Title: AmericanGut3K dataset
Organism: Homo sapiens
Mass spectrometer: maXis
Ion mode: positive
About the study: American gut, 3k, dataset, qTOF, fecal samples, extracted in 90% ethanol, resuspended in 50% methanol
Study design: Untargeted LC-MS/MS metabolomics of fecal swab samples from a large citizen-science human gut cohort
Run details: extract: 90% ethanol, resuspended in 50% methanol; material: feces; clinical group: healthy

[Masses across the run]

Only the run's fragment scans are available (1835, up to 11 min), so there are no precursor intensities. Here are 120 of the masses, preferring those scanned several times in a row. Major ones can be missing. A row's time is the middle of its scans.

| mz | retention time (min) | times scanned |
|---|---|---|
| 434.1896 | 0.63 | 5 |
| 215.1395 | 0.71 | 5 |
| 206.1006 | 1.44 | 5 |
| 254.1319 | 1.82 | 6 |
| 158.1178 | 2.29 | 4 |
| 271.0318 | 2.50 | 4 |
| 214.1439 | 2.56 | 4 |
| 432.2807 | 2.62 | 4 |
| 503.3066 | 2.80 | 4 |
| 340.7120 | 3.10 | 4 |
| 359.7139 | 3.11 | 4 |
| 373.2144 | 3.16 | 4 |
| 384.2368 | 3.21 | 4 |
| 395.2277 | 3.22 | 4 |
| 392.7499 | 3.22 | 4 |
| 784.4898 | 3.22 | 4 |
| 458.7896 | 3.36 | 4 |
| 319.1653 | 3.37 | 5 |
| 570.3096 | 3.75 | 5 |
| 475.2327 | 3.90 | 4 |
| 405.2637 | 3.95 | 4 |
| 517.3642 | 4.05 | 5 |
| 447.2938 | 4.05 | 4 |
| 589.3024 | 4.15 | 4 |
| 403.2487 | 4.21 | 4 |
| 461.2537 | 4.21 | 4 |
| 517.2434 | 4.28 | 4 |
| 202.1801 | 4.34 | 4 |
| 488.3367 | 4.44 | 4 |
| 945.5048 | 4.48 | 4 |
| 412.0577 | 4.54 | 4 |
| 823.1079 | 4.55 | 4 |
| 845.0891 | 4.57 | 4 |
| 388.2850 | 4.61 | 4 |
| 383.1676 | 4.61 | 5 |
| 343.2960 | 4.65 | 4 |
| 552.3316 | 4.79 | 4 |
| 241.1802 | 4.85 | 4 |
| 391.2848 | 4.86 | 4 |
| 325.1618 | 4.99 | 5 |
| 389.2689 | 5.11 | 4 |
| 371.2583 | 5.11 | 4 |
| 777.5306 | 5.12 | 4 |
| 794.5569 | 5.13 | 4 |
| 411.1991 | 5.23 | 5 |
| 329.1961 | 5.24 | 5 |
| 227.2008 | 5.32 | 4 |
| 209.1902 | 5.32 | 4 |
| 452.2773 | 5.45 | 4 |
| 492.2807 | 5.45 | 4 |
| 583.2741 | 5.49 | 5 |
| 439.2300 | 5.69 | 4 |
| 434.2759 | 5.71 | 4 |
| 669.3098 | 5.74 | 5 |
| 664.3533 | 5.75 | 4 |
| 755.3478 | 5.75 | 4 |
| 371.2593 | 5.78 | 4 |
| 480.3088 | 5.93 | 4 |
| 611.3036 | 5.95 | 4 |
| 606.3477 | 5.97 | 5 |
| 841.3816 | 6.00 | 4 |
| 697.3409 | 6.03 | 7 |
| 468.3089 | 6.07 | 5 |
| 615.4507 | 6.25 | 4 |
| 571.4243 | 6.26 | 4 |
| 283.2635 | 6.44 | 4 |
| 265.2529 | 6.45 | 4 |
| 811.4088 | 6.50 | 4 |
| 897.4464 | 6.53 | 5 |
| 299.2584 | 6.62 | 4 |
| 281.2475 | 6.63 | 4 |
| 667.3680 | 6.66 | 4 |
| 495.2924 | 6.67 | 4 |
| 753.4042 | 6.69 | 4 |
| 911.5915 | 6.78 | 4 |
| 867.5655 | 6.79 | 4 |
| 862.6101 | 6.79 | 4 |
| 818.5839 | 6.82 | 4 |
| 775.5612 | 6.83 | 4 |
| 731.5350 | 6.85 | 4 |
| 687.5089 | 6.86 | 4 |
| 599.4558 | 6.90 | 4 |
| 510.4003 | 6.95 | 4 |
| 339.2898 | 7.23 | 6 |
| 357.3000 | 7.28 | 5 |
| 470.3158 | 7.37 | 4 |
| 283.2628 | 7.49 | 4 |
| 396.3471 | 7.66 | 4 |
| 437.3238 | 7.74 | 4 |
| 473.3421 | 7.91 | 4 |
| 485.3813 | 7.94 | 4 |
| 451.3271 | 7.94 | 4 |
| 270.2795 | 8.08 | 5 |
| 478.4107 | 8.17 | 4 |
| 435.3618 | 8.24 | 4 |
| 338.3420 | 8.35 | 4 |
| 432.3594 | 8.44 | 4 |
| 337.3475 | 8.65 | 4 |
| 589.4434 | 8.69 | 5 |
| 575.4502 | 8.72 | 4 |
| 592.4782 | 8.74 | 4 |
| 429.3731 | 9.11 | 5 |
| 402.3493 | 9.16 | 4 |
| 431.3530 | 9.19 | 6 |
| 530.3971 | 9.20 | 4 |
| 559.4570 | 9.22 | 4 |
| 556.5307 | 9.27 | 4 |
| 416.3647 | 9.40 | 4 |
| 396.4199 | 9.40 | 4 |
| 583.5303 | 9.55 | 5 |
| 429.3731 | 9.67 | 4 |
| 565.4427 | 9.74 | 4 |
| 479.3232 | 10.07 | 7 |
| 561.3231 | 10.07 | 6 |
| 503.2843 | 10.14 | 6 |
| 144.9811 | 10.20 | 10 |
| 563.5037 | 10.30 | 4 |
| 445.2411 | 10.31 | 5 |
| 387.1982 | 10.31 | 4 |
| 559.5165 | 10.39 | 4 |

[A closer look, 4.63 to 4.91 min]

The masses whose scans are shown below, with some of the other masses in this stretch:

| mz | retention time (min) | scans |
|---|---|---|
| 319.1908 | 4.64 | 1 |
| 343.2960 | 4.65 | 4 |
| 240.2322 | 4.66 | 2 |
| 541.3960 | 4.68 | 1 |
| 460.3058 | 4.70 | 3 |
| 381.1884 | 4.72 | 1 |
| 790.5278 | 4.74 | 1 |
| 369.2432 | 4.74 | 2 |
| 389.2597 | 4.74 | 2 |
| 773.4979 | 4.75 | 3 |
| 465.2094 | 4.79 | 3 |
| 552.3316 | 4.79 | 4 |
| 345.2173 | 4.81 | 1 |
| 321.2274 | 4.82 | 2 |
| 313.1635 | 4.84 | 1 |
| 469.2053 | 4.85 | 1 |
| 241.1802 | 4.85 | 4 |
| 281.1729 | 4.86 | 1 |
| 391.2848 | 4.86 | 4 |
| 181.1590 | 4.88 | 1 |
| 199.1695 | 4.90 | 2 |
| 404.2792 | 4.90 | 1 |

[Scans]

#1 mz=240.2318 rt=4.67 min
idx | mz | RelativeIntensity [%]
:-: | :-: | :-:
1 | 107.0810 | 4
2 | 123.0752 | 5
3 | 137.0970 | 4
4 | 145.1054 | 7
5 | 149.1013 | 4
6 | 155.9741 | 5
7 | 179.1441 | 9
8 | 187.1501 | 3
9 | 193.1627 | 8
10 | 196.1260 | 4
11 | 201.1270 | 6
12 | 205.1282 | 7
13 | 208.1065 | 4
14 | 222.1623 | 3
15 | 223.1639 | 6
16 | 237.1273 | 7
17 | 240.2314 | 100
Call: Tentative composition C15H30NO+. A better scan would help confirm this.

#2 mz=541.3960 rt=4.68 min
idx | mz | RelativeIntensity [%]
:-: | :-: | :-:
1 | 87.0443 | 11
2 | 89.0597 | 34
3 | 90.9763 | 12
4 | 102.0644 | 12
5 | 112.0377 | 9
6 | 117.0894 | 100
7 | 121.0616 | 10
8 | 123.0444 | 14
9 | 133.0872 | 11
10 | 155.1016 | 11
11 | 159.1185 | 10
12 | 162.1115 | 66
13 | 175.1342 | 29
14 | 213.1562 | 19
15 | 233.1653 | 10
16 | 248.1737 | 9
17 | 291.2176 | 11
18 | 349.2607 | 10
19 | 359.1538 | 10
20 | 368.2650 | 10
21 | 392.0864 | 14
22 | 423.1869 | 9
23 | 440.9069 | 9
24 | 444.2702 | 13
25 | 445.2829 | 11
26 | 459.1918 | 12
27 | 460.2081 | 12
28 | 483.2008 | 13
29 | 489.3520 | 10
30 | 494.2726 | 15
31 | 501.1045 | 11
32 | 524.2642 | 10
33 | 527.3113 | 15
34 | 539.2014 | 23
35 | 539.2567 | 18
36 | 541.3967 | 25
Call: Ion formula C27H57O10+; adduct and structure open. A better scan would help confirm this. Some main peaks are unassigned, so the spectrum may be mixed.

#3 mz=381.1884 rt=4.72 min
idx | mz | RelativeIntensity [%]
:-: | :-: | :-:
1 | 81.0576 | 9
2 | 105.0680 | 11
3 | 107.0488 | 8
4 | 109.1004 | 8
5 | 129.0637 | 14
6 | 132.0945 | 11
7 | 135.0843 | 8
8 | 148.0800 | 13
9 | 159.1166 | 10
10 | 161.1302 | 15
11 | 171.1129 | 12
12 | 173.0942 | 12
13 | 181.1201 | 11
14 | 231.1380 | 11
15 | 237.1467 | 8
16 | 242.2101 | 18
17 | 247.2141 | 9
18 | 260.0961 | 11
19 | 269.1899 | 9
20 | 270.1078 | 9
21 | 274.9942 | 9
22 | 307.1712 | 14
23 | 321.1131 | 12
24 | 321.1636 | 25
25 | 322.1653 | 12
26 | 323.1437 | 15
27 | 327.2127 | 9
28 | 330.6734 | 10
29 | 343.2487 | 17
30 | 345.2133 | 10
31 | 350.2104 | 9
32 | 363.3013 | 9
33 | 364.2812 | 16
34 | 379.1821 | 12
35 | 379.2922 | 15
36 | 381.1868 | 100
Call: Tentative composition C18H30NaO7+. A better scan would help confirm this.

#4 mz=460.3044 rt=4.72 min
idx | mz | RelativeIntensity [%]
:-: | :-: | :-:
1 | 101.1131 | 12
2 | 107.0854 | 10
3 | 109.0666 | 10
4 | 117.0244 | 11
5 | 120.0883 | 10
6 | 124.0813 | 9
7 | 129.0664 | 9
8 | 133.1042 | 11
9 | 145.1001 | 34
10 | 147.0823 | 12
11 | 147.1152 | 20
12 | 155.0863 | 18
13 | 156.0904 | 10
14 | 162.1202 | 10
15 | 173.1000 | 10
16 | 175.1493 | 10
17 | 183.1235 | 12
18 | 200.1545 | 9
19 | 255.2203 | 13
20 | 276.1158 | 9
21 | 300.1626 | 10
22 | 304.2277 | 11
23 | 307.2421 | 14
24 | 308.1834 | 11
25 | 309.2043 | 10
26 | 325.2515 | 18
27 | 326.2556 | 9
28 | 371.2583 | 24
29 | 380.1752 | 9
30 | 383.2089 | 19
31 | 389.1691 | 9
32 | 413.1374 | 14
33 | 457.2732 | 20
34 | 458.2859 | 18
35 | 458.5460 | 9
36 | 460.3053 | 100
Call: Tentative composition C27H42NO5+. A better scan would help confirm this.

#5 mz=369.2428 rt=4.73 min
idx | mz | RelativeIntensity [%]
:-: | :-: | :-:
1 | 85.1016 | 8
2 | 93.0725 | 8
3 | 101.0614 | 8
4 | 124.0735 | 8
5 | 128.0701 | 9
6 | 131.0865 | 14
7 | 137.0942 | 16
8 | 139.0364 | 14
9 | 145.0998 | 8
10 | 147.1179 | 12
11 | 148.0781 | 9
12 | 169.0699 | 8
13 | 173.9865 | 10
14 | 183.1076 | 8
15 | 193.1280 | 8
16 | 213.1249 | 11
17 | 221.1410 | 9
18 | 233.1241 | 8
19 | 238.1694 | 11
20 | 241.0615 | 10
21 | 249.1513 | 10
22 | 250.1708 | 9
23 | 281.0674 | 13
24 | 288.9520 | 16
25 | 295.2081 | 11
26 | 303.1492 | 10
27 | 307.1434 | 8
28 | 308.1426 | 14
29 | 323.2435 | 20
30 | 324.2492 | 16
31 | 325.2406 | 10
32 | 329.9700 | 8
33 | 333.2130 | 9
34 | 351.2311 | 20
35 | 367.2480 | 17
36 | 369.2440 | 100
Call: Ion formula C24H33O3+; adduct and structure open. A better scan would help confirm this. Some main peaks are unassigned, so the spectrum may be mixed.

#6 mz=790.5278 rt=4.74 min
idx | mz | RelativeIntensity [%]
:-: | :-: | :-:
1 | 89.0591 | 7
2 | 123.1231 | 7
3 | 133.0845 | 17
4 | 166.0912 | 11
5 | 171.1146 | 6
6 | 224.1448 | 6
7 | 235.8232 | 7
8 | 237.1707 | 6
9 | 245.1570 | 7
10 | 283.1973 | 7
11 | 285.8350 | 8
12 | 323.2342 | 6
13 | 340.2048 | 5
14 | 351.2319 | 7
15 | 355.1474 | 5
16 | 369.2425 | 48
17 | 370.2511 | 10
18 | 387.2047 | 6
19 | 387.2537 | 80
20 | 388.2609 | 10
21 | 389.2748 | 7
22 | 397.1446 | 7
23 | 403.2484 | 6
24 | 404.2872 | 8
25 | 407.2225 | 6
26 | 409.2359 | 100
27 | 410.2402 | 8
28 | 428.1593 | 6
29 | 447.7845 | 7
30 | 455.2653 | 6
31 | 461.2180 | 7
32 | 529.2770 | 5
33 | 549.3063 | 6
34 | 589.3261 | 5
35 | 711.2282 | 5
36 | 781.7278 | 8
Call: Tentative composition C48H72NO8+. Another ion of the same compound would help confirm this.
Annotated peaks:
237.1707 C11H25O5+
340.2048 C25H26N+
351.2319 C24H31O2+
355.1474 C28H19+
369.2425 C24H33O3+
370.2511 C24H34O3+•
387.2537 C24H35O4+
388.2609 C24H36O4+•
397.1446 C26H21O4+
403.2484 C24H35O5+
407.2225 C26H31O4+
409.2359 C26H33O4+
455.2653 C24H39O8+
461.2180 C25H33O8+

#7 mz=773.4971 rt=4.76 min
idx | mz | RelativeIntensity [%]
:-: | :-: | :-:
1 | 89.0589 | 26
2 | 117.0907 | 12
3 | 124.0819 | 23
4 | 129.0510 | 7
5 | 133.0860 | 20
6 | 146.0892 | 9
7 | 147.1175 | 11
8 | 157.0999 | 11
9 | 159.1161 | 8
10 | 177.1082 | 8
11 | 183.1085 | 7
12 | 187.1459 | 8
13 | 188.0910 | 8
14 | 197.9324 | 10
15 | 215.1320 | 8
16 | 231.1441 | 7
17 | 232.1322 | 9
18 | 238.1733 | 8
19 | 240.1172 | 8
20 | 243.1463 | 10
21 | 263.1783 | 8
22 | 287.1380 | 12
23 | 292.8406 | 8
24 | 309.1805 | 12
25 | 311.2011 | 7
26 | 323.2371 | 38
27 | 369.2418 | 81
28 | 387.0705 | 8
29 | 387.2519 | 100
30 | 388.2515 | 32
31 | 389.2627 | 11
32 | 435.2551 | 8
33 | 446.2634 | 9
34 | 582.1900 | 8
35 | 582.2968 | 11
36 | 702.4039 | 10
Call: Ion formula C48H69O8+; adduct and structure open. A better scan would help confirm this.
Annotated peaks:
117.0907 C6H13O2+
147.1175 C11H15+
159.1161 C12H15+
311.2011 C21H27O2+
323.2371 C23H31O+
369.2418 C24H33O3+
387.2519 C24H35O4+

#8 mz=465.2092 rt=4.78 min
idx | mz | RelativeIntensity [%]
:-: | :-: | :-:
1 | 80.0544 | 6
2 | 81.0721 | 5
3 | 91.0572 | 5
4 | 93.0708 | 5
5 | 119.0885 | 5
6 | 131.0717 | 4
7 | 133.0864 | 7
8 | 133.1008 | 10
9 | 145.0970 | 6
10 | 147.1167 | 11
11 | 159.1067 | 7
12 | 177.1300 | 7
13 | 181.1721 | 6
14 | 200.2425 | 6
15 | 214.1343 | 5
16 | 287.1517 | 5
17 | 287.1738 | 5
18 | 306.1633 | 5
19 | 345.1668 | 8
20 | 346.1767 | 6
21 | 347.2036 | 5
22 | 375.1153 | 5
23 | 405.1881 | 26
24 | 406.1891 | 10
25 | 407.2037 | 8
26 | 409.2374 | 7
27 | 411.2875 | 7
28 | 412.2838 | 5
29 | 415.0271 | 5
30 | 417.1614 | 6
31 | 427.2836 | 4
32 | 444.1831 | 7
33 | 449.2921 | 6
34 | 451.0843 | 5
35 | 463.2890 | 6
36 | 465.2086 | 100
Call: Tentative composition C22H34NaO9+.

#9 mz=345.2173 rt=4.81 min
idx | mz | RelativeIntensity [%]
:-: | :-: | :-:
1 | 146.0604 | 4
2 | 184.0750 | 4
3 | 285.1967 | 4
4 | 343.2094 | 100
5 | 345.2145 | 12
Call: Tentative composition C20H29N2O3+. A better scan would help confirm this. Some main peaks are unassigned, so the spectrum may be mixed.

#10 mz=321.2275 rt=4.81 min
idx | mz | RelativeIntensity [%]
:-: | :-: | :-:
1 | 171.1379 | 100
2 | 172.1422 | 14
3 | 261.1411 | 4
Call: [M+H]+ of C16H32O6, probably 2-[2-[2-(2-hydroxyethoxy)ethoxy]ethoxy]ethyl octanoate, CCCCCCCC(=O)OCCOCCOCCOCCO. Likely class: Fatty Acyls. A better scan would help confirm this.
Possible structures for C16H32O6 [M+H]+ (probability):
2-[2-[2-(2-hydroxyethoxy)ethoxy]ethoxy]ethyl octanoate, CCCCCCCC(=O)OCCOCCOCCOCCO: 0.74
not listed: 0.26
Annotated peaks:
171.1379 C10H19O2+ from *CCOC(=O)CCCCCCC

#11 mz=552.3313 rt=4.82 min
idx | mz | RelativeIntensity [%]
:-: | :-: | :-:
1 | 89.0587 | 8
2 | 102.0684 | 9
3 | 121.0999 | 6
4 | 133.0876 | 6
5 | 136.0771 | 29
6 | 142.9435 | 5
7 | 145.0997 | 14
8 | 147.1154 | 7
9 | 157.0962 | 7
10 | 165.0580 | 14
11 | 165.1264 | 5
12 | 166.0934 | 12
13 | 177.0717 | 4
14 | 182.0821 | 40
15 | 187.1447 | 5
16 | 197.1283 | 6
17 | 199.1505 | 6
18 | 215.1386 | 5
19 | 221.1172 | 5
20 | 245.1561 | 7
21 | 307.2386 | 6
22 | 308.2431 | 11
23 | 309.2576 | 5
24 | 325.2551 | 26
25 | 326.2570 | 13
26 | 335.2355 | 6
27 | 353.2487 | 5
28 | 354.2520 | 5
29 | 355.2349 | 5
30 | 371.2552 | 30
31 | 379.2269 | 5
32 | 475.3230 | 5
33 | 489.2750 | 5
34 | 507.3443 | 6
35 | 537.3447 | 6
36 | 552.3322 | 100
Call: Tentative composition C33H46NO6+. A better scan would help confirm this.

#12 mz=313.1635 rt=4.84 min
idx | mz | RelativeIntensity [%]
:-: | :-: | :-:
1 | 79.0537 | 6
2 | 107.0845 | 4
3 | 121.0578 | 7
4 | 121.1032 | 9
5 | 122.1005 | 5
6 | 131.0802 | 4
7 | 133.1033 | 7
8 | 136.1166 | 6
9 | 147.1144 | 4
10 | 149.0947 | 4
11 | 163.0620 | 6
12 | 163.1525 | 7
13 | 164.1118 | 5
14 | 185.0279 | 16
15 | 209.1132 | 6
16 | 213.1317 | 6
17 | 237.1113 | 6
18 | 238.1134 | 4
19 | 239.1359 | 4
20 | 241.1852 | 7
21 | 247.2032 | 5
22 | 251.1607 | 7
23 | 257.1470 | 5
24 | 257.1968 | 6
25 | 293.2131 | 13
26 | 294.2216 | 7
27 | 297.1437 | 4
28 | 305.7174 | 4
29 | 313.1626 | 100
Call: Tentative composition C14H26NaO6+. A better scan would help confirm this.

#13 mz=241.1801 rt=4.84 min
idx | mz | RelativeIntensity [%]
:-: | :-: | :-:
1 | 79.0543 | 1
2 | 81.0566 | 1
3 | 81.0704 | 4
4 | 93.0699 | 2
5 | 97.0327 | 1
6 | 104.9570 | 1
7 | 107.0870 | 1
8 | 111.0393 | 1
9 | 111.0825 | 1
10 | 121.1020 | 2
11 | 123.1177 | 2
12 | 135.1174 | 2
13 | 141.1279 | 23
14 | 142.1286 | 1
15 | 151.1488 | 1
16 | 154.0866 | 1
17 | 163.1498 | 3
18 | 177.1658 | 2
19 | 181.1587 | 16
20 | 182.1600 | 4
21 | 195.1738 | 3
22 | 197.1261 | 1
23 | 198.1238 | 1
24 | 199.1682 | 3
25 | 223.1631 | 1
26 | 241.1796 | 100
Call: Likely formula C14H24O3 ([M+H]+, ion C14H25O3+).
Possible structures for C14H24O3 [M+H]+ (probability):
CCCCCCCCC(=O)CC1CCC(=O)O1 (in silico): 0.19
not listed: 0.81
Annotated peaks:
81.0704 C6H9+
93.0699 C7H9+
121.1020 C9H13+
123.1177 C9H15+
135.1174 C10H15+
141.1279 C9H17O+
181.1587 C12H21O+ (loss of C2H4O2)
195.1738 C13H23O+ (loss of CH2O2)
241.1796 C14H25O3+ (precursor)

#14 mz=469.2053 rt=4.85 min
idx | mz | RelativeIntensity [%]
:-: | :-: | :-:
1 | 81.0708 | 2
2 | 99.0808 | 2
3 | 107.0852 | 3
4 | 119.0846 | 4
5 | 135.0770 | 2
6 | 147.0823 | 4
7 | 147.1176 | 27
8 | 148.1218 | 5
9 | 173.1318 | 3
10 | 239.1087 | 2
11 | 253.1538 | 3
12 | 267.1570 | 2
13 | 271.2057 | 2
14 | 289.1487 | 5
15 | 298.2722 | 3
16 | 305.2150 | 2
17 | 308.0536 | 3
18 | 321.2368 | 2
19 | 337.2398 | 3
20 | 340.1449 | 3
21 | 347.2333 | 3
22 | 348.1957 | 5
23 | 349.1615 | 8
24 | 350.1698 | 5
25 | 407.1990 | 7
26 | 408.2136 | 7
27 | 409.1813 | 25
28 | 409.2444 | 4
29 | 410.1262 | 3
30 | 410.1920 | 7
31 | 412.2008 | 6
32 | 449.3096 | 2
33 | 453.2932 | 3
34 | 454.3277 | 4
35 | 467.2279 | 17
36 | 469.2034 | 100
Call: Tentative composition C21H34NaO10+. A better scan would help confirm this.

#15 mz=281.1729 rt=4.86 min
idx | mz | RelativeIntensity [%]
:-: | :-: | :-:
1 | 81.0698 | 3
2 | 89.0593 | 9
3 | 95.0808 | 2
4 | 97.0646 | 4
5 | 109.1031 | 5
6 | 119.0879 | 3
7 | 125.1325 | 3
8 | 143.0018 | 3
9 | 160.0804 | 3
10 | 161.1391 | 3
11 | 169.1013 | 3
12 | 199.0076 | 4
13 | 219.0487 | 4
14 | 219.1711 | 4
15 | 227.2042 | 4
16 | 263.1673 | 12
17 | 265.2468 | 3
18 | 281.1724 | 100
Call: Tentative composition C14H26NaO4+. A better scan would help confirm this.

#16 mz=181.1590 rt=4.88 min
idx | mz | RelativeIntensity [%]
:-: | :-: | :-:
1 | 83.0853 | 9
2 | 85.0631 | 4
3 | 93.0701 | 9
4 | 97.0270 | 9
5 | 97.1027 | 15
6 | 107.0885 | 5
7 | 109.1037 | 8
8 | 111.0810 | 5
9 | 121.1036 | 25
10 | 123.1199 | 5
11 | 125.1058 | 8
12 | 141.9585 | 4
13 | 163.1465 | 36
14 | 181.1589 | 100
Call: Ion formula C12H21O+; adduct and structure open. A better scan would help confirm this.

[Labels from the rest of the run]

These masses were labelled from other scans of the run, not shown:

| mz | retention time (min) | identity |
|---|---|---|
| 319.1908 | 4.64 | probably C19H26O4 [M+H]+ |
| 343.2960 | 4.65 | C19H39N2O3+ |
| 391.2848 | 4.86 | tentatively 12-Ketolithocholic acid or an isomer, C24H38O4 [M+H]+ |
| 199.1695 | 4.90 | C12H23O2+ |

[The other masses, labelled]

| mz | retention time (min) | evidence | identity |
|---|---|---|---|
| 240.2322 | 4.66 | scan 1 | tentatively C15H30NO+ |
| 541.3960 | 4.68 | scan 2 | probably C27H57O10+ (the spectrum may be mixed) |
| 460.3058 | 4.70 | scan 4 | tentatively C27H42NO5+ |
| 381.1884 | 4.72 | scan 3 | tentatively C18H30NaO7+ |
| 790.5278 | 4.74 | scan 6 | tentatively C48H72NO8+ |
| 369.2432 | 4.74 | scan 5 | probably C24H33O3+ (the spectrum may be mixed) |
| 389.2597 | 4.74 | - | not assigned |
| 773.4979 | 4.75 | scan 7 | probably C48H69O8+ |
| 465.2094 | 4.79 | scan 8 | tentatively C22H34NaO9+ |
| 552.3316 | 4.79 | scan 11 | tentatively C33H46NO6+ |
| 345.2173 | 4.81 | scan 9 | tentatively C20H29N2O3+ (the spectrum may be mixed) |
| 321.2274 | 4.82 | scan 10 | likely 2-[2-[2-(2-hydroxyethoxy)ethoxy]ethoxy]ethyl octanoate, C16H32O6 [M+H]+, usually a lab contaminant |
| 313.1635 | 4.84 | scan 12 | tentatively C14H26NaO6+ |
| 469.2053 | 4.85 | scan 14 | tentatively C21H34NaO10+ |
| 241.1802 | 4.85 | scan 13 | probably C14H24O3 [M+H]+ |
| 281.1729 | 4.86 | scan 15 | tentatively C14H26NaO4+ |
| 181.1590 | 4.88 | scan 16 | probably C12H21O+ |
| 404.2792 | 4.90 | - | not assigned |